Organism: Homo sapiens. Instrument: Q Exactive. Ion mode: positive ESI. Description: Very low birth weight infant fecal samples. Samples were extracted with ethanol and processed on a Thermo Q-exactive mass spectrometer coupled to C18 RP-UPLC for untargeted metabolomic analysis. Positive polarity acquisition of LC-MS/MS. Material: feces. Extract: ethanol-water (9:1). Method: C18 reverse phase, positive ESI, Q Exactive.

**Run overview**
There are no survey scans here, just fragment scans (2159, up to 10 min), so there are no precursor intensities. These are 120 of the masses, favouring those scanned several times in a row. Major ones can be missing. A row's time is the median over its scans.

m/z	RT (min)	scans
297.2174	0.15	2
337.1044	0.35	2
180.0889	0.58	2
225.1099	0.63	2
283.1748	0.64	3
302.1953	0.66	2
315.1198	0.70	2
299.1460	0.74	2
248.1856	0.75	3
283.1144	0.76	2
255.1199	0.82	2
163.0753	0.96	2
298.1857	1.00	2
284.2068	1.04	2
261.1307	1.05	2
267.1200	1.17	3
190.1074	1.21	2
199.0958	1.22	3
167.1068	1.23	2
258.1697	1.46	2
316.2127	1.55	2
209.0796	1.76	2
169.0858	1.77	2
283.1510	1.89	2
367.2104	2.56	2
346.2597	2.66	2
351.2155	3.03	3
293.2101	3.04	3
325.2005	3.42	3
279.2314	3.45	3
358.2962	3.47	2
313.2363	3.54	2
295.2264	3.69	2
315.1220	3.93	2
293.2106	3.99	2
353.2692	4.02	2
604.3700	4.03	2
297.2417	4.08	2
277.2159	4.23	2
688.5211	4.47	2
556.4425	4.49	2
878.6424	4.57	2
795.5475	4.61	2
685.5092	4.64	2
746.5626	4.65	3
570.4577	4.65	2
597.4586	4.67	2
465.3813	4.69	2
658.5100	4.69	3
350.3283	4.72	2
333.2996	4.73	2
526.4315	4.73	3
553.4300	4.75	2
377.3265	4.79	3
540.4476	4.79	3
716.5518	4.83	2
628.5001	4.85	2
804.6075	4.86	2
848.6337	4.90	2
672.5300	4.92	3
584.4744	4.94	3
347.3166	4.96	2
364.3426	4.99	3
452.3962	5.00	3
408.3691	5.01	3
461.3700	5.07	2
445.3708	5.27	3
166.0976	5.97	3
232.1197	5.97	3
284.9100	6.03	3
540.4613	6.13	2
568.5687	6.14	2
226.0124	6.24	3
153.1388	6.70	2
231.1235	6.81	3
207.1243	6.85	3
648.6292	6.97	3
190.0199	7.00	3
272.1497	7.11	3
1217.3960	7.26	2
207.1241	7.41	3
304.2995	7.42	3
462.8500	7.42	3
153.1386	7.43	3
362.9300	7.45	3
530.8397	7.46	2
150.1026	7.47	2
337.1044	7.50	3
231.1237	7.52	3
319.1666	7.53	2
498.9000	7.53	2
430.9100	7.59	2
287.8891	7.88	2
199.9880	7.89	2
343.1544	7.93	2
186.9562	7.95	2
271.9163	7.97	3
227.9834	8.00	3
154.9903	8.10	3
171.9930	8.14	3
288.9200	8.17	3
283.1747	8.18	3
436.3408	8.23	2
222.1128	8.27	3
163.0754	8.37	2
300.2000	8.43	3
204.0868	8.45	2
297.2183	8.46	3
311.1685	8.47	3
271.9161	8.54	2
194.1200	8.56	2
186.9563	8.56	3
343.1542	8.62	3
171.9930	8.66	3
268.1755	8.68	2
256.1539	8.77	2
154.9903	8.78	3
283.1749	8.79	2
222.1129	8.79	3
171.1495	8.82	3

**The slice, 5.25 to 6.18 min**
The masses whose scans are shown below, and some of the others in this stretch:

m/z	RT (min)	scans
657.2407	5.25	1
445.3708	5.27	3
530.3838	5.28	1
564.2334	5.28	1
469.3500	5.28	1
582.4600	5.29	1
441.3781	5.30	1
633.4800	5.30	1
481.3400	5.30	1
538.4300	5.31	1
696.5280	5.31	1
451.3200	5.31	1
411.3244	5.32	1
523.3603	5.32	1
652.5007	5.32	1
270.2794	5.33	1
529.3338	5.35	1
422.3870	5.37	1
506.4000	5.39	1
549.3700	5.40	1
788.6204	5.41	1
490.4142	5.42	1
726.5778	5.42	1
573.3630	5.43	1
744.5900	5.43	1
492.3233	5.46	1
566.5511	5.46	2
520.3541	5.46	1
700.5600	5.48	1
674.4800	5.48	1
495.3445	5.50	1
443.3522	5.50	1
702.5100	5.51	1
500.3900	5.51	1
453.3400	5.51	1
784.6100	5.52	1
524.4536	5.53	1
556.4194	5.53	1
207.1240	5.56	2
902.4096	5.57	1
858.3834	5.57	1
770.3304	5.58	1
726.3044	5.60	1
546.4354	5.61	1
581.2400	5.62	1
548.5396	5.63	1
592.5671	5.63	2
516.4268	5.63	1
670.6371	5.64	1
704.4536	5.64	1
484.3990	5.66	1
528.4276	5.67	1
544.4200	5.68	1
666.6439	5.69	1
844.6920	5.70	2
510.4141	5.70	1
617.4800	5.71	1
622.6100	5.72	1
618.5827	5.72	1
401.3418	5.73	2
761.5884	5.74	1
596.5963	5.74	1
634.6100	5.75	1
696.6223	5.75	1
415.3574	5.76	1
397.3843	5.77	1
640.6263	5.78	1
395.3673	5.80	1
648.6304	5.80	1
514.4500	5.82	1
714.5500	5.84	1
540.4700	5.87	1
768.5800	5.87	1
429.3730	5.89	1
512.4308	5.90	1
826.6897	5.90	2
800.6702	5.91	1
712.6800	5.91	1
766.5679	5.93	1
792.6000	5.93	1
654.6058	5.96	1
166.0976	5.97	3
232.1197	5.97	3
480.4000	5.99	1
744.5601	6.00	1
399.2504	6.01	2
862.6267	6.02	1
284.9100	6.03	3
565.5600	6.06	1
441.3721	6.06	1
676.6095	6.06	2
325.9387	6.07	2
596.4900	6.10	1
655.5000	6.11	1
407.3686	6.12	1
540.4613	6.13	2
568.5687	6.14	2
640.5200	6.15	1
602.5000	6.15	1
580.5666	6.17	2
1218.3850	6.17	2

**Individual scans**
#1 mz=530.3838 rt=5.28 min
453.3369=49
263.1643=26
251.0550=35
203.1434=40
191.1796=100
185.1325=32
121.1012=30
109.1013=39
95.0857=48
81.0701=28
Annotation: C32H52NO5+; most likely C32H48O5 as [M+NH4]+. No structure assigned. This scan alone may not settle the call. (p = 0.90).
Fragment ions: 453.3369: C30H45O3+ (C2H7NO2 lost); 263.1643: C16H23O3+; 203.1434: C14H19O+; 191.1796: C14H23+; 185.1325: C14H17+; 121.1012: C9H13+; 109.1013: C8H13+; 95.0857: C7H11+; 81.0701: C6H9+

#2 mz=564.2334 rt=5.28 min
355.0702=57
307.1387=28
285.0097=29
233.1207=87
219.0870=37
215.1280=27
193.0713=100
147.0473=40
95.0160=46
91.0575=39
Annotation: No confident formula. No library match.

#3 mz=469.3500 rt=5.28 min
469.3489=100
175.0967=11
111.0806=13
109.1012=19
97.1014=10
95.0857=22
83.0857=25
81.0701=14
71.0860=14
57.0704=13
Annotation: Small ions: 109.1012 C8H13+, 97.1014 C7H13+, 95.0857 C7H11+, 83.0857 C6H11+, 81.0701 C6H9+, 71.0860 C5H11+, 57.0704 C4H9+. Candidate ion formulas, none certain: C27H49O6+, score 0.19. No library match.

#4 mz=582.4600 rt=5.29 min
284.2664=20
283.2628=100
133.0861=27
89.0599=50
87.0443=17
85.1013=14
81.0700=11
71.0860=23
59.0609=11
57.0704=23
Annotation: [M+NH4]+ of C30H60O9; a weak lead is CCCCCCCCCCCCCCCC(=O)OCCOCCOCCOCCOCCOCCOCCO or something close to it. (p = 0.69).
Fragment ions: 283.2628: C18H35O2+; 133.0861: C6H13O3+; 89.0599: C4H9O2+; 87.0443: C4H7O2+; 85.1013: C6H13+; 81.0700: C6H9+; 71.0860: C5H11+; 57.0704: C4H9+

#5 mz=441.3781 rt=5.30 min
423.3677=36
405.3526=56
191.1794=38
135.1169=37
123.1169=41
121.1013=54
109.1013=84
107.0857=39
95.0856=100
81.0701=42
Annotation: Mass differences fit H2O to 423.3677. Small ions: 135.1169 C10H15+, 123.1169 C9H15+, 121.1013 C9H13+, 109.1013 C8H13+, 107.0857 C8H11+, 95.0856 C7H11+, 81.0701 C6H9+. Candidate ion formulas, none certain: C27H53O2S+, score 0.15. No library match.

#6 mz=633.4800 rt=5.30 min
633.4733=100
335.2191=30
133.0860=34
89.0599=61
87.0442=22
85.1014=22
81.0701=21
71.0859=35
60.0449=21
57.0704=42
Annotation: Small ions: 89.0599 C4H9O2+, 87.0442 C4H7O2+, 85.1014 C6H13+, 81.0701 C6H9+, 71.0859 C5H11+, 60.0449 C2H6NO+, 57.0704 C4H9+. Possible markers: 89.0599 (polyethylene glycol unit). No confident formula. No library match.

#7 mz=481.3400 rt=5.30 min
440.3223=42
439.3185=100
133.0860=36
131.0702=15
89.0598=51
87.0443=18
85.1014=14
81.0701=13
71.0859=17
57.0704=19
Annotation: Small ions: 89.0598 C4H9O2+, 87.0443 C4H7O2+, 85.1014 C6H13+, 81.0701 C6H9+, 71.0859 C5H11+, 57.0704 C4H9+. Possible markers: 89.0598 (polyethylene glycol unit). No confident formula. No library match.

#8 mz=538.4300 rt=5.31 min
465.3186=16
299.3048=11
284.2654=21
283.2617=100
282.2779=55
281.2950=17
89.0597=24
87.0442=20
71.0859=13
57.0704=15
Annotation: Best ion formula, uncertain: C28H60NO8+. (p = 0.62).
Fragment ions: 283.2617: C18H35O2+; 282.2779: C18H36NO+; 87.0442: C4H7O2+; 71.0859: C5H11+; 57.0704: C4H9+

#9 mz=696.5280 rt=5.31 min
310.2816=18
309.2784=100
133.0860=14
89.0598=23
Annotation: [M+NH4]+ of C36H70O11; a weak lead is CCCCCCCCC=CCCCCCCCC(=O)OCCOCCOCCOCCOCCOCCOCCOCCOCCO or something close to it. (p = 0.65). Likely class: Fatty Acyls.
Fragment ions: 309.2784: C20H37O2+; 133.0860: C6H13O3+; 89.0598: C4H9O2+

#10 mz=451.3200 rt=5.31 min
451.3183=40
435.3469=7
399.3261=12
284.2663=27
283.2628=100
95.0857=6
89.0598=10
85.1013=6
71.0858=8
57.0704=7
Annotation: Candidate ion formulas, none certain: C30H43O3+, score 0.74. Assuming C30H43O3+: assigned product ions: 283.2628 C18H35O2+, 95.0857 C7H11+, 85.1013 C6H13+, 71.0858 C5H11+, 57.0704 C4H9+. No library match.

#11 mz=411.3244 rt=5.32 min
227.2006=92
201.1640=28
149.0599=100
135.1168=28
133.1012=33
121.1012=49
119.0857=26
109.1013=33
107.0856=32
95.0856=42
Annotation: Best ion formula, uncertain: C28H43O2+. This scan alone may not settle the call. (p = 0.90).
Fragment ions: 227.2006: C14H27O2+; 201.1640: C15H21+; 149.0599: C9H9O2+; 135.1168: C10H15+; 133.1012: C10H13+; 121.1012: C9H13+; 119.0857: C9H11+; 109.1013: C8H13+; 107.0856: C8H11+; 95.0856: C7H11+

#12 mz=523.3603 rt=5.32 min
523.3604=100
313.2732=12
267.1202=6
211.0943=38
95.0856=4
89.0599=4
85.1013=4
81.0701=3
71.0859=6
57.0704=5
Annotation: Best ion formula, uncertain: C28H52NaO7+.
Fragment ions: 523.3604: precursor; 313.2732: C19H37O3+; 267.1202: C12H20NaO5+; 211.0943: C9H16NaO4+; 95.0856: C7H11+; 85.1013: C6H13+; 81.0701: C6H9+; 71.0859: C5H11+; 57.0704: C4H9+

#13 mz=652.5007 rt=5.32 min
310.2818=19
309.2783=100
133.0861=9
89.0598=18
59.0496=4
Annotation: [M+NH4]+ of C34H66O10; a weak lead is CCCCCCCCC=CCCCCCCCC(=O)OCCOCCOCCOCCOCCOCCOCCOCCO or something close to it. (p = 0.59). Likely class: Fatty Acyls.
Fragment ions: 309.2783: C20H37O2+; 59.0496: C3H7O+

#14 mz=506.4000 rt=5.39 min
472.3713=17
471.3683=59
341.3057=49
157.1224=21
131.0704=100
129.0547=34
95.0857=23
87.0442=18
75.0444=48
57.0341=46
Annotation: Small ions: 95.0857 C7H11+, 87.0442 C4H7O2+, 75.0444 C3H7O2+, 57.0341 C3H5O+. No confident formula. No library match.

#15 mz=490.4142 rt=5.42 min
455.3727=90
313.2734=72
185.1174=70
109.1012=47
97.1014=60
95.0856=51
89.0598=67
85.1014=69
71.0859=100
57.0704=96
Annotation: Best ion formula, uncertain: C27H56NO6+.
Fragment ions: 455.3727: C27H51O5+ (H2O + NH3 lost); 313.2734: C19H37O3+; 185.1174: C10H17O3+; 109.1012: C8H13+; 97.1014: C7H13+; 95.0856: C7H11+; 85.1014: C6H13+; 71.0859: C5H11+; 57.0704: C4H9+

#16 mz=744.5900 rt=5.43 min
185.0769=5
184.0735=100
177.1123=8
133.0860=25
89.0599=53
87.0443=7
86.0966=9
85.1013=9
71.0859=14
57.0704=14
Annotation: ether phosphatidylcholine; PC O-34:2; C42H82NO7P; [M+H]+. Only the total of carbons and double bonds is known.
Fragment ions: 184.0735: C5H15NO4P+; 87.0443: C4H7O2+; 86.0966: C5H12N+; 85.1013: C6H13+; 71.0859: C5H11+; 57.0704: C4H9+

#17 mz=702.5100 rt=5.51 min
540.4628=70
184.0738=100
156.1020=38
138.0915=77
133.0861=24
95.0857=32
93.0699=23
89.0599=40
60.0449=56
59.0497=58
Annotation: Lipid: PC 30:2 (C38H72NO8P, [M+H]+).
Fragment ions: 540.4628: C32H62NO5+; 184.0738: C5H15NO4P+; 156.1020: C8H14NO2+; 138.0915: C8H12NO+; 95.0857: C7H11+; 93.0699: C7H9+; 60.0449: C2H6NO+; 59.0497: C3H7O+

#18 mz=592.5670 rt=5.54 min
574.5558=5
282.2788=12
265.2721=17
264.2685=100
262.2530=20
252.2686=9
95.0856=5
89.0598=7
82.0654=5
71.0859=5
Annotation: Level 3: Cer 18:1;O2/20:1 | C38H73NO3 | [M+H]+.
Fragment ions: 574.5558: C38H72NO2+ (H2O lost); 282.2788: C18H36NO+; 264.2685: C18H34N+; 262.2530: C18H32N+; 252.2686: C17H34N+; 95.0856: C7H11+; 82.0654: C5H8N+; 71.0859: C5H11+

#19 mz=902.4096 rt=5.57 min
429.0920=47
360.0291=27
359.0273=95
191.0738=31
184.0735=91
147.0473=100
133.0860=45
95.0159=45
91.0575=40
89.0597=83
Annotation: Small ions: 89.0597 C4H9O2+. Possible markers: 89.0597 (polyethylene glycol unit). No confident formula. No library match.

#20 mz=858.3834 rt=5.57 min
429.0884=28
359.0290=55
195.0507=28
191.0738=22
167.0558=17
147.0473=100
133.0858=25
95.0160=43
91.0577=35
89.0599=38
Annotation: Small ions: 89.0599 C4H9O2+. Possible markers: 89.0599 (polyethylene glycol unit). No confident formula. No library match.

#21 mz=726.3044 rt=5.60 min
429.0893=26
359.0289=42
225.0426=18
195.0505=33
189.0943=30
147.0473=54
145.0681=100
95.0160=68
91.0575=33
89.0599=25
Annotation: Small ions: 89.0599 C4H9O2+. Possible markers: 89.0599 (polyethylene glycol unit). No confident formula. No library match.

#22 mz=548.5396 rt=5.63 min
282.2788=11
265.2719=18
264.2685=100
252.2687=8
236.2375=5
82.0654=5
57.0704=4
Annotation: ceramide; Cer 18:1;O2/18:0; C36H71NO3; [M+H-H2O]+. Double-bond positions are not determined.
Fragment ions: 282.2788: C18H36NO+; 264.2685: C18H34N+; 252.2687: C17H34N+; 236.2375: C16H30N+; 82.0654: C5H8N+; 57.0704: C4H9+

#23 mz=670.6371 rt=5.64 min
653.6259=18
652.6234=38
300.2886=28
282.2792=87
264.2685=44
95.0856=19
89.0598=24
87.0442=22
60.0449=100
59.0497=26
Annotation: C41H84NO5+; most likely C41H83NO5 as [M+H]+. No structure assigned. (p = 0.97). Likely class: Sphingolipids.
Fragment ions: 652.6234: C41H82NO4+ (H2O lost); 300.2886: C18H38NO2+; 282.2792: C18H36NO+; 264.2685: C18H34N+; 95.0856: C7H11+; 87.0442: C4H7O2+; 60.0449: C2H6NO+; 59.0497: C3H7O+

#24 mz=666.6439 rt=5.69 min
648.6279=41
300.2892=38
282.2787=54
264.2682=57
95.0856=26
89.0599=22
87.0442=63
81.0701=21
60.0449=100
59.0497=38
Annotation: C42H84NO4+; most likely C42H83NO4 as [M+H]+. No structure assigned. (p = 0.99). Likely class: Sphingolipids.
Fragment ions: 648.6279: C42H82NO3+ (H2O lost); 300.2892: C18H38NO2+; 282.2787: C18H36NO+; 264.2682: C18H34N+; 95.0856: C7H11+; 87.0442: C4H7O2+; 81.0701: C6H9+; 60.0449: C2H6NO+; 59.0497: C3H7O+

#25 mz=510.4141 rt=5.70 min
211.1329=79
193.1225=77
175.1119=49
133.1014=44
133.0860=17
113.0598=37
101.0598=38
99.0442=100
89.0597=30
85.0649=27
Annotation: C30H56NO5+; most likely C30H52O5 as [M+NH4]+. No structure assigned. (p = 0.91).
Fragment ions: 211.1329: C12H19O3+; 193.1225: C12H17O2+; 175.1119: C12H15O+; 133.1014: C10H13+; 113.0598: C6H9O2+; 101.0598: C5H9O2+; 99.0442: C5H7O2+; 85.0649: C5H9O+

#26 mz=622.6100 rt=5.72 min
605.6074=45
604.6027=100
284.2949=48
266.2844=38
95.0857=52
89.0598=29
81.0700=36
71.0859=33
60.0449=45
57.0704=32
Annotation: Ion formula C40H80NO3+; adduct and structure open. (p = 1.00). Likely class: Sphingolipids.
Fragment ions: 604.6027: C40H78NO2+ (H2O lost); 284.2949: C18H38NO+; 266.2844: C18H36N+; 95.0857: C7H11+; 81.0700: C6H9+; 71.0859: C5H11+; 60.0449: C2H6NO+; 57.0704: C4H9+

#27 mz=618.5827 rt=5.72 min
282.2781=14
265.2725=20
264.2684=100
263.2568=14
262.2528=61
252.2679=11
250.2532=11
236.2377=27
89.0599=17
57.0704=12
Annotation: Level 3: Cer 40:3;O2 | C40H75NO3 | [M+H]+. Sum composition; the individual chains are not resolved.
Fragment ions: 282.2781: C18H36NO+; 264.2684: C18H34N+; 262.2528: C18H32N+; 252.2679: C17H34N+; 250.2532: C17H32N+; 236.2377: C16H30N+; 57.0704: C4H9+

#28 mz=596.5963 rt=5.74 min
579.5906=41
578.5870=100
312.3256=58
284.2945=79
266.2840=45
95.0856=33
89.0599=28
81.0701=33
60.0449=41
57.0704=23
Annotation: C38H78NO3+; most likely C38H77NO3 as [M+H]+. No structure assigned. (p = 0.99). Likely class: Sphingolipids.
Fragment ions: 578.5870: C38H76NO2+ (H2O lost); 312.3256: C20H42NO+; 284.2945: C18H38NO+; 266.2840: C18H36N+; 95.0856: C7H11+; 81.0701: C6H9+; 60.0449: C2H6NO+; 57.0704: C4H9+

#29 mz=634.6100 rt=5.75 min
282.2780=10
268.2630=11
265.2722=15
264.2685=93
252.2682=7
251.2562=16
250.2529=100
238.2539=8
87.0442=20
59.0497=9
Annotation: Fragments are those of a ceramide. Mass fits Cer 41:2;O2, C41H79NO3, as [M+H]+.
Fragment ions: 282.2780: C18H36NO+; 268.2630: C17H34NO+; 264.2685: C18H34N+; 252.2682: C17H34N+; 250.2529: C17H32N+; 238.2539: C16H32N+; 87.0442: C4H7O2+; 59.0497: C3H7O+

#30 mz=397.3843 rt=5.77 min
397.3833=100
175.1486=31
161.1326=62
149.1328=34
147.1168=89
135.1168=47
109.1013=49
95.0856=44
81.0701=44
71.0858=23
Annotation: Ion formula C29H49+; adduct and structure open. (p = 0.99). Likely class: Steroids and steroid derivatives.
Structure candidates for C29H52O2 [M+H-2H2O]+, most likely first: CCC(CCC(C)C1CCC2C3CCC4CC(O)CCC4(C)C3CC(O)C12C)C(C)C (6%); Stigmastane-3,6-diol, CCC(CCC(C)C1CCC2C3CC(O)C4CC(O)CCC4(C)C3CCC12C)C(C)C (5%); none of these (89%)
Fragment ions: 397.3833: precursor; 175.1486: C13H19+; 161.1326: C12H17+; 149.1328: C11H17+; 147.1168: C11H15+; 135.1168: C10H15+; 109.1013: C8H13+; 95.0856: C7H11+; 81.0701: C6H9+; 71.0858: C5H11+

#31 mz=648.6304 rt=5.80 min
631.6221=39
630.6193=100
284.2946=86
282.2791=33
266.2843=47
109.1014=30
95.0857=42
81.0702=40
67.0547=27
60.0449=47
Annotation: C42H82NO3+; most likely C42H81NO3 as [M+H]+. No structure assigned. (p = 0.90). Likely class: Sphingolipids.
Fragment ions: 630.6193: C42H80NO2+ (H2O lost); 284.2946: C18H38NO+; 282.2791: C18H36NO+; 266.2843: C18H36N+; 109.1014: C8H13+; 95.0857: C7H11+; 81.0702: C6H9+; 67.0547: C5H7+; 60.0449: C2H6NO+

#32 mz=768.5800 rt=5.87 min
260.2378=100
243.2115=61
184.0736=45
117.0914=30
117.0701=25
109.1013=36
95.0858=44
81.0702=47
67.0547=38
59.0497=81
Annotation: Small ions: 117.0701 C9H9+, 109.1013 C8H13+, 95.0858 C7H11+, 81.0702 C6H9+, 67.0547 C5H7+, 59.0497 C3H7O+. No confident formula. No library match.

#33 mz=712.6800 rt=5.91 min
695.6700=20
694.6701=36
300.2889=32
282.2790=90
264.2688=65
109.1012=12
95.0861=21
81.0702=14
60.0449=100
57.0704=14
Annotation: Ion formula C44H90NO5+; adduct and structure open. (p = 0.99). Likely class: Sphingolipids.
Fragment ions: 694.6701: C44H88NO4+ (H2O lost); 300.2889: C18H38NO2+; 282.2790: C18H36NO+; 264.2688: C18H34N+; 109.1012: C8H13+; 95.0861: C7H11+; 81.0702: C6H9+; 60.0449: C2H6NO+; 57.0704: C4H9+

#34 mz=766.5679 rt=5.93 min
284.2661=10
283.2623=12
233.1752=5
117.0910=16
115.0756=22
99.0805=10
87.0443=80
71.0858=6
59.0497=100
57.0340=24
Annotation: Small ions: 87.0443 C4H7O2+, 71.0858 C5H11+, 59.0497 C3H7O+, 57.0340 C3H5O+. No confident formula. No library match.

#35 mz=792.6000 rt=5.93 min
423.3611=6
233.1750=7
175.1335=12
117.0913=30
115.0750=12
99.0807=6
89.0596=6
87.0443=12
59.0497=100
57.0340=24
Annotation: Small ions: 89.0596 C4H9O2+, 87.0443 C4H7O2+, 59.0497 C3H7O+, 57.0340 C3H5O+. No confident formula. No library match.

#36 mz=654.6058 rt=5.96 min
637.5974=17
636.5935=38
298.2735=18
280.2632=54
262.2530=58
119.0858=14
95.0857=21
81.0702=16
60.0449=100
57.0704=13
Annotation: Ion formula C40H80NO5+; adduct and structure open. (p = 0.99). Likely class: Sphingolipids.
Fragment ions: 636.5935: C40H78NO4+ (H2O lost); 298.2735: C18H36NO2+; 280.2632: C18H34NO+; 262.2530: C18H32N+; 119.0858: C9H11+; 95.0857: C7H11+; 81.0702: C6H9+; 60.0449: C2H6NO+; 57.0704: C4H9+

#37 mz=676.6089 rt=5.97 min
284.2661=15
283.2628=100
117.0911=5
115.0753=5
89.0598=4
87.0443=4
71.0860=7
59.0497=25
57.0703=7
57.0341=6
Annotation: Candidate ion formulas, none certain: C39H82NO7+, score 0.65. Assuming C39H82NO7+: fragment formulas: 283.2628 C18H35O2+, 117.0911 C6H13O2+, 115.0753 C6H11O2+, 87.0443 C4H7O2+, 71.0860 C5H11+, 59.0497 C3H7O+, 57.0703 C4H9+, 57.0341 C3H5O+. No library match.

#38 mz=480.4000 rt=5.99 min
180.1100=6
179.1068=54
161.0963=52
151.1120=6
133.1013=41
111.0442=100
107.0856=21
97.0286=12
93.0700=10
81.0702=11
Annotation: C29H54NO4+; most likely C29H50O4 as [M+NH4]+. No structure assigned. (p = 0.98).
Fragment ions: 179.1068: C11H15O2+; 161.0963: C11H13O+; 151.1120: C10H15O+; 133.1013: C10H13+; 111.0442: C6H7O2+; 107.0856: C8H11+; 97.0286: C5H5O2+; 93.0700: C7H9+; 81.0702: C6H9+

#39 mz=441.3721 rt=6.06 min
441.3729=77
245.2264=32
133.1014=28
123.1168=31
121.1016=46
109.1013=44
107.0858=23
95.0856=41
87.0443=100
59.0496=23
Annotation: C30H49O2+; most likely C30H48O2 as [M+H]+. No structure assigned. (p = 0.88). Likely class: Prenol lipids.
Fragment ions: 441.3729: precursor; 245.2264: C18H29+; 133.1014: C10H13+; 123.1168: C9H15+; 121.1016: C9H13+; 109.1013: C8H13+; 107.0858: C8H11+; 95.0856: C7H11+; 87.0443: C4H7O2+; 59.0496: C3H7O+

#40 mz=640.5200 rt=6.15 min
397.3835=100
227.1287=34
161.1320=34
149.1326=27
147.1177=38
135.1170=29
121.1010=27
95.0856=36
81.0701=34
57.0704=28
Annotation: Small ions: 161.1320 C12H17+, 149.1326 C11H17+, 147.1177 C11H15+, 135.1170 C10H15+, 121.1010 C9H13+, 95.0856 C7H11+, 81.0701 C6H9+, 57.0704 C4H9+. No confident formula. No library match.

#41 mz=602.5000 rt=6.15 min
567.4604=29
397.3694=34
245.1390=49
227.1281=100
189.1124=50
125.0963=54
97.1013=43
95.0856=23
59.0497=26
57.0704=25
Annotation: Best ion formula, uncertain: C34H68NO7+.
Fragment ions: 567.4604: C34H63O6+ (H2O + NH3 lost); 397.3694: C25H49O3+; 245.1390: C12H21O5+; 227.1281: C12H19O4+; 189.1124: C9H17O4+; 125.0963: C8H13O+; 97.1013: C7H13+; 95.0856: C7H11+; 59.0497: C3H7O+; 57.0704: C4H9+

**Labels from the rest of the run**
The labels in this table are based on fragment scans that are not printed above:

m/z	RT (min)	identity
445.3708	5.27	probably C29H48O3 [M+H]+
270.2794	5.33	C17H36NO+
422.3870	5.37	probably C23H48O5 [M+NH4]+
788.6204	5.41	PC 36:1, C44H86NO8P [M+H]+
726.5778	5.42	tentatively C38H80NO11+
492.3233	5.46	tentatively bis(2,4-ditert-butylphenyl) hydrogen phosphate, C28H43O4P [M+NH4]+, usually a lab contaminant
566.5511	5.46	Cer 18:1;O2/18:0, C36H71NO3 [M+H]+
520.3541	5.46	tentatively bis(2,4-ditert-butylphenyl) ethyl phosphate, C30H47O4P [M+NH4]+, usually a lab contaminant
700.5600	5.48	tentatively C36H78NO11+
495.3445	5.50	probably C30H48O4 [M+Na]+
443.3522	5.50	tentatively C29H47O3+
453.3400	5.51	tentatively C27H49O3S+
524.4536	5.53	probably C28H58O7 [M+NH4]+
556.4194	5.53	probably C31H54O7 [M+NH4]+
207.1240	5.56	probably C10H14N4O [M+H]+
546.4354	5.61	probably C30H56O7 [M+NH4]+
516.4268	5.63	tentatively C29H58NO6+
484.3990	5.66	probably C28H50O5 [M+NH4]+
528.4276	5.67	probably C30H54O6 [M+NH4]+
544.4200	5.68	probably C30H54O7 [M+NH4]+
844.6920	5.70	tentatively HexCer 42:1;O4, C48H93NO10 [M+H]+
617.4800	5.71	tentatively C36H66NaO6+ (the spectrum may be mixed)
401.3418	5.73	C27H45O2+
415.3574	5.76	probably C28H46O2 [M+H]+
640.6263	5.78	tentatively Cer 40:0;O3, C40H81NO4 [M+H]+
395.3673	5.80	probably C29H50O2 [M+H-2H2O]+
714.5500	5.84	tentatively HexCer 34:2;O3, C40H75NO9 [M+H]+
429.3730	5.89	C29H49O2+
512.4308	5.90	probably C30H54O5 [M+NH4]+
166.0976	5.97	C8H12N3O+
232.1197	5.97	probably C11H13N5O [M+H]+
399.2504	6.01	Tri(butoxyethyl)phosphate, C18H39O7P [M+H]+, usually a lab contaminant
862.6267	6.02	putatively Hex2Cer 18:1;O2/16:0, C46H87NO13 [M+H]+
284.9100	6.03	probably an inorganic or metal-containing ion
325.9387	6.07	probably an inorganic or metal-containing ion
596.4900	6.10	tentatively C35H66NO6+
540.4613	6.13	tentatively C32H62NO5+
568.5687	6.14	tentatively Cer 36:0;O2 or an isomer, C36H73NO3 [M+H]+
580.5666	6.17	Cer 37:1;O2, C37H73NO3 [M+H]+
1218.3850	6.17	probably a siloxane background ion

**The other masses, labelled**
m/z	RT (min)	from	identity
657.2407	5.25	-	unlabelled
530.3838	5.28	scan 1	probably C32H48O5 [M+NH4]+
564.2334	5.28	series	likely an ethoxylated polymer, in a series 44.026 Da apart in neutral mass
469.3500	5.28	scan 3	unlabelled
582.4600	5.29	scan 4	tentatively CCCCCCCCCCCCCCCC(=O)OCCOCCOCCOCCOCCOCCOCCO or an isomer, C30H60O9 [M+NH4]+, usually a lab contaminant
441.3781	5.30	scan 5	unlabelled
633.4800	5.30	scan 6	unlabelled
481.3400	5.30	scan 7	unlabelled
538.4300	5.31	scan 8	tentatively C28H60NO8+
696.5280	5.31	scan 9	tentatively CCCCCCCCC=CCCCCCCCC(=O)OCCOCCOCCOCCOCCOCCOCCOCCOCCO or an isomer, C36H70O11 [M+NH4]+, usually a lab contaminant
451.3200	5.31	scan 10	unlabelled
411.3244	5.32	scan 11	tentatively C28H43O2+
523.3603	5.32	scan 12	tentatively C28H52NaO7+
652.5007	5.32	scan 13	tentatively CCCCCCCCC=CCCCCCCCC(=O)OCCOCCOCCOCCOCCOCCOCCOCCO or an isomer, C34H66O10 [M+NH4]+, usually a lab contaminant
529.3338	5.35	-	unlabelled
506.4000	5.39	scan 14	unlabelled
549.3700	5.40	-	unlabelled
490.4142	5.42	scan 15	tentatively C27H56NO6+
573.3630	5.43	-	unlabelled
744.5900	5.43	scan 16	PC O-34:2, C42H82NO7P [M+H]+
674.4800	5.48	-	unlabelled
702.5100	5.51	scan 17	PC 30:2, C38H72NO8P [M+H]+
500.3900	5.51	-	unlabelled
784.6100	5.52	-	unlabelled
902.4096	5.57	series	likely an ethoxylated polymer, in a series 44.026 Da apart in neutral mass
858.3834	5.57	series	likely an ethoxylated polymer, in a series 44.026 Da apart in neutral mass
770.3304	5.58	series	likely an ethoxylated polymer, in a series 44.026 Da apart in neutral mass
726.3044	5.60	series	likely an ethoxylated polymer, in a series 44.026 Da apart in neutral mass
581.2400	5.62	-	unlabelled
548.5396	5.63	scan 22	Cer 18:1;O2/18:0, C36H71NO3 [M+H-H2O]+
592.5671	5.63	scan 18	Cer 18:1;O2/20:1, C38H73NO3 [M+H]+
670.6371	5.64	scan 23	probably C41H83NO5 [M+H]+
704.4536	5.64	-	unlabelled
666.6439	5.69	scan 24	probably C42H83NO4 [M+H]+
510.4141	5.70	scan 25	probably C30H52O5 [M+NH4]+
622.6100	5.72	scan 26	C40H80NO3+
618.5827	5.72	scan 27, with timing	Cer 40:3;O2, C40H75NO3 [M+H]+, though it may just be [M+Na]+ of the molecule that gives 596.5963 (C38H77NO3)
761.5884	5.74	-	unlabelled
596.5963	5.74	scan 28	probably C38H77NO3 [M+H]+
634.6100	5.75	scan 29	Cer 41:2;O2, C41H79NO3 [M+H]+
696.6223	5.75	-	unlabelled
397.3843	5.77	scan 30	C29H49+
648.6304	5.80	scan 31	probably C42H81NO3 [M+H]+
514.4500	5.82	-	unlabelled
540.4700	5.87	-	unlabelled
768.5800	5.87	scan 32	unlabelled
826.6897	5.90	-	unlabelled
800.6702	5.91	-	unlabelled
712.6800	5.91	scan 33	C44H90NO5+
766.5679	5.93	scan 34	unlabelled
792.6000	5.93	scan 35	unlabelled
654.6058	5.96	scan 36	C40H80NO5+
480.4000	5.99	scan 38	probably C29H50O4 [M+NH4]+
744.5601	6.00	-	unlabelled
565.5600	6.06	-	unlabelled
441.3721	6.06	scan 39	probably C30H48O2 [M+H]+
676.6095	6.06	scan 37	unlabelled
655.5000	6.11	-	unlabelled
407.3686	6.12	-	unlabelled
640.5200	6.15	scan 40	unlabelled
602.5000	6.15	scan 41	tentatively C34H68NO7+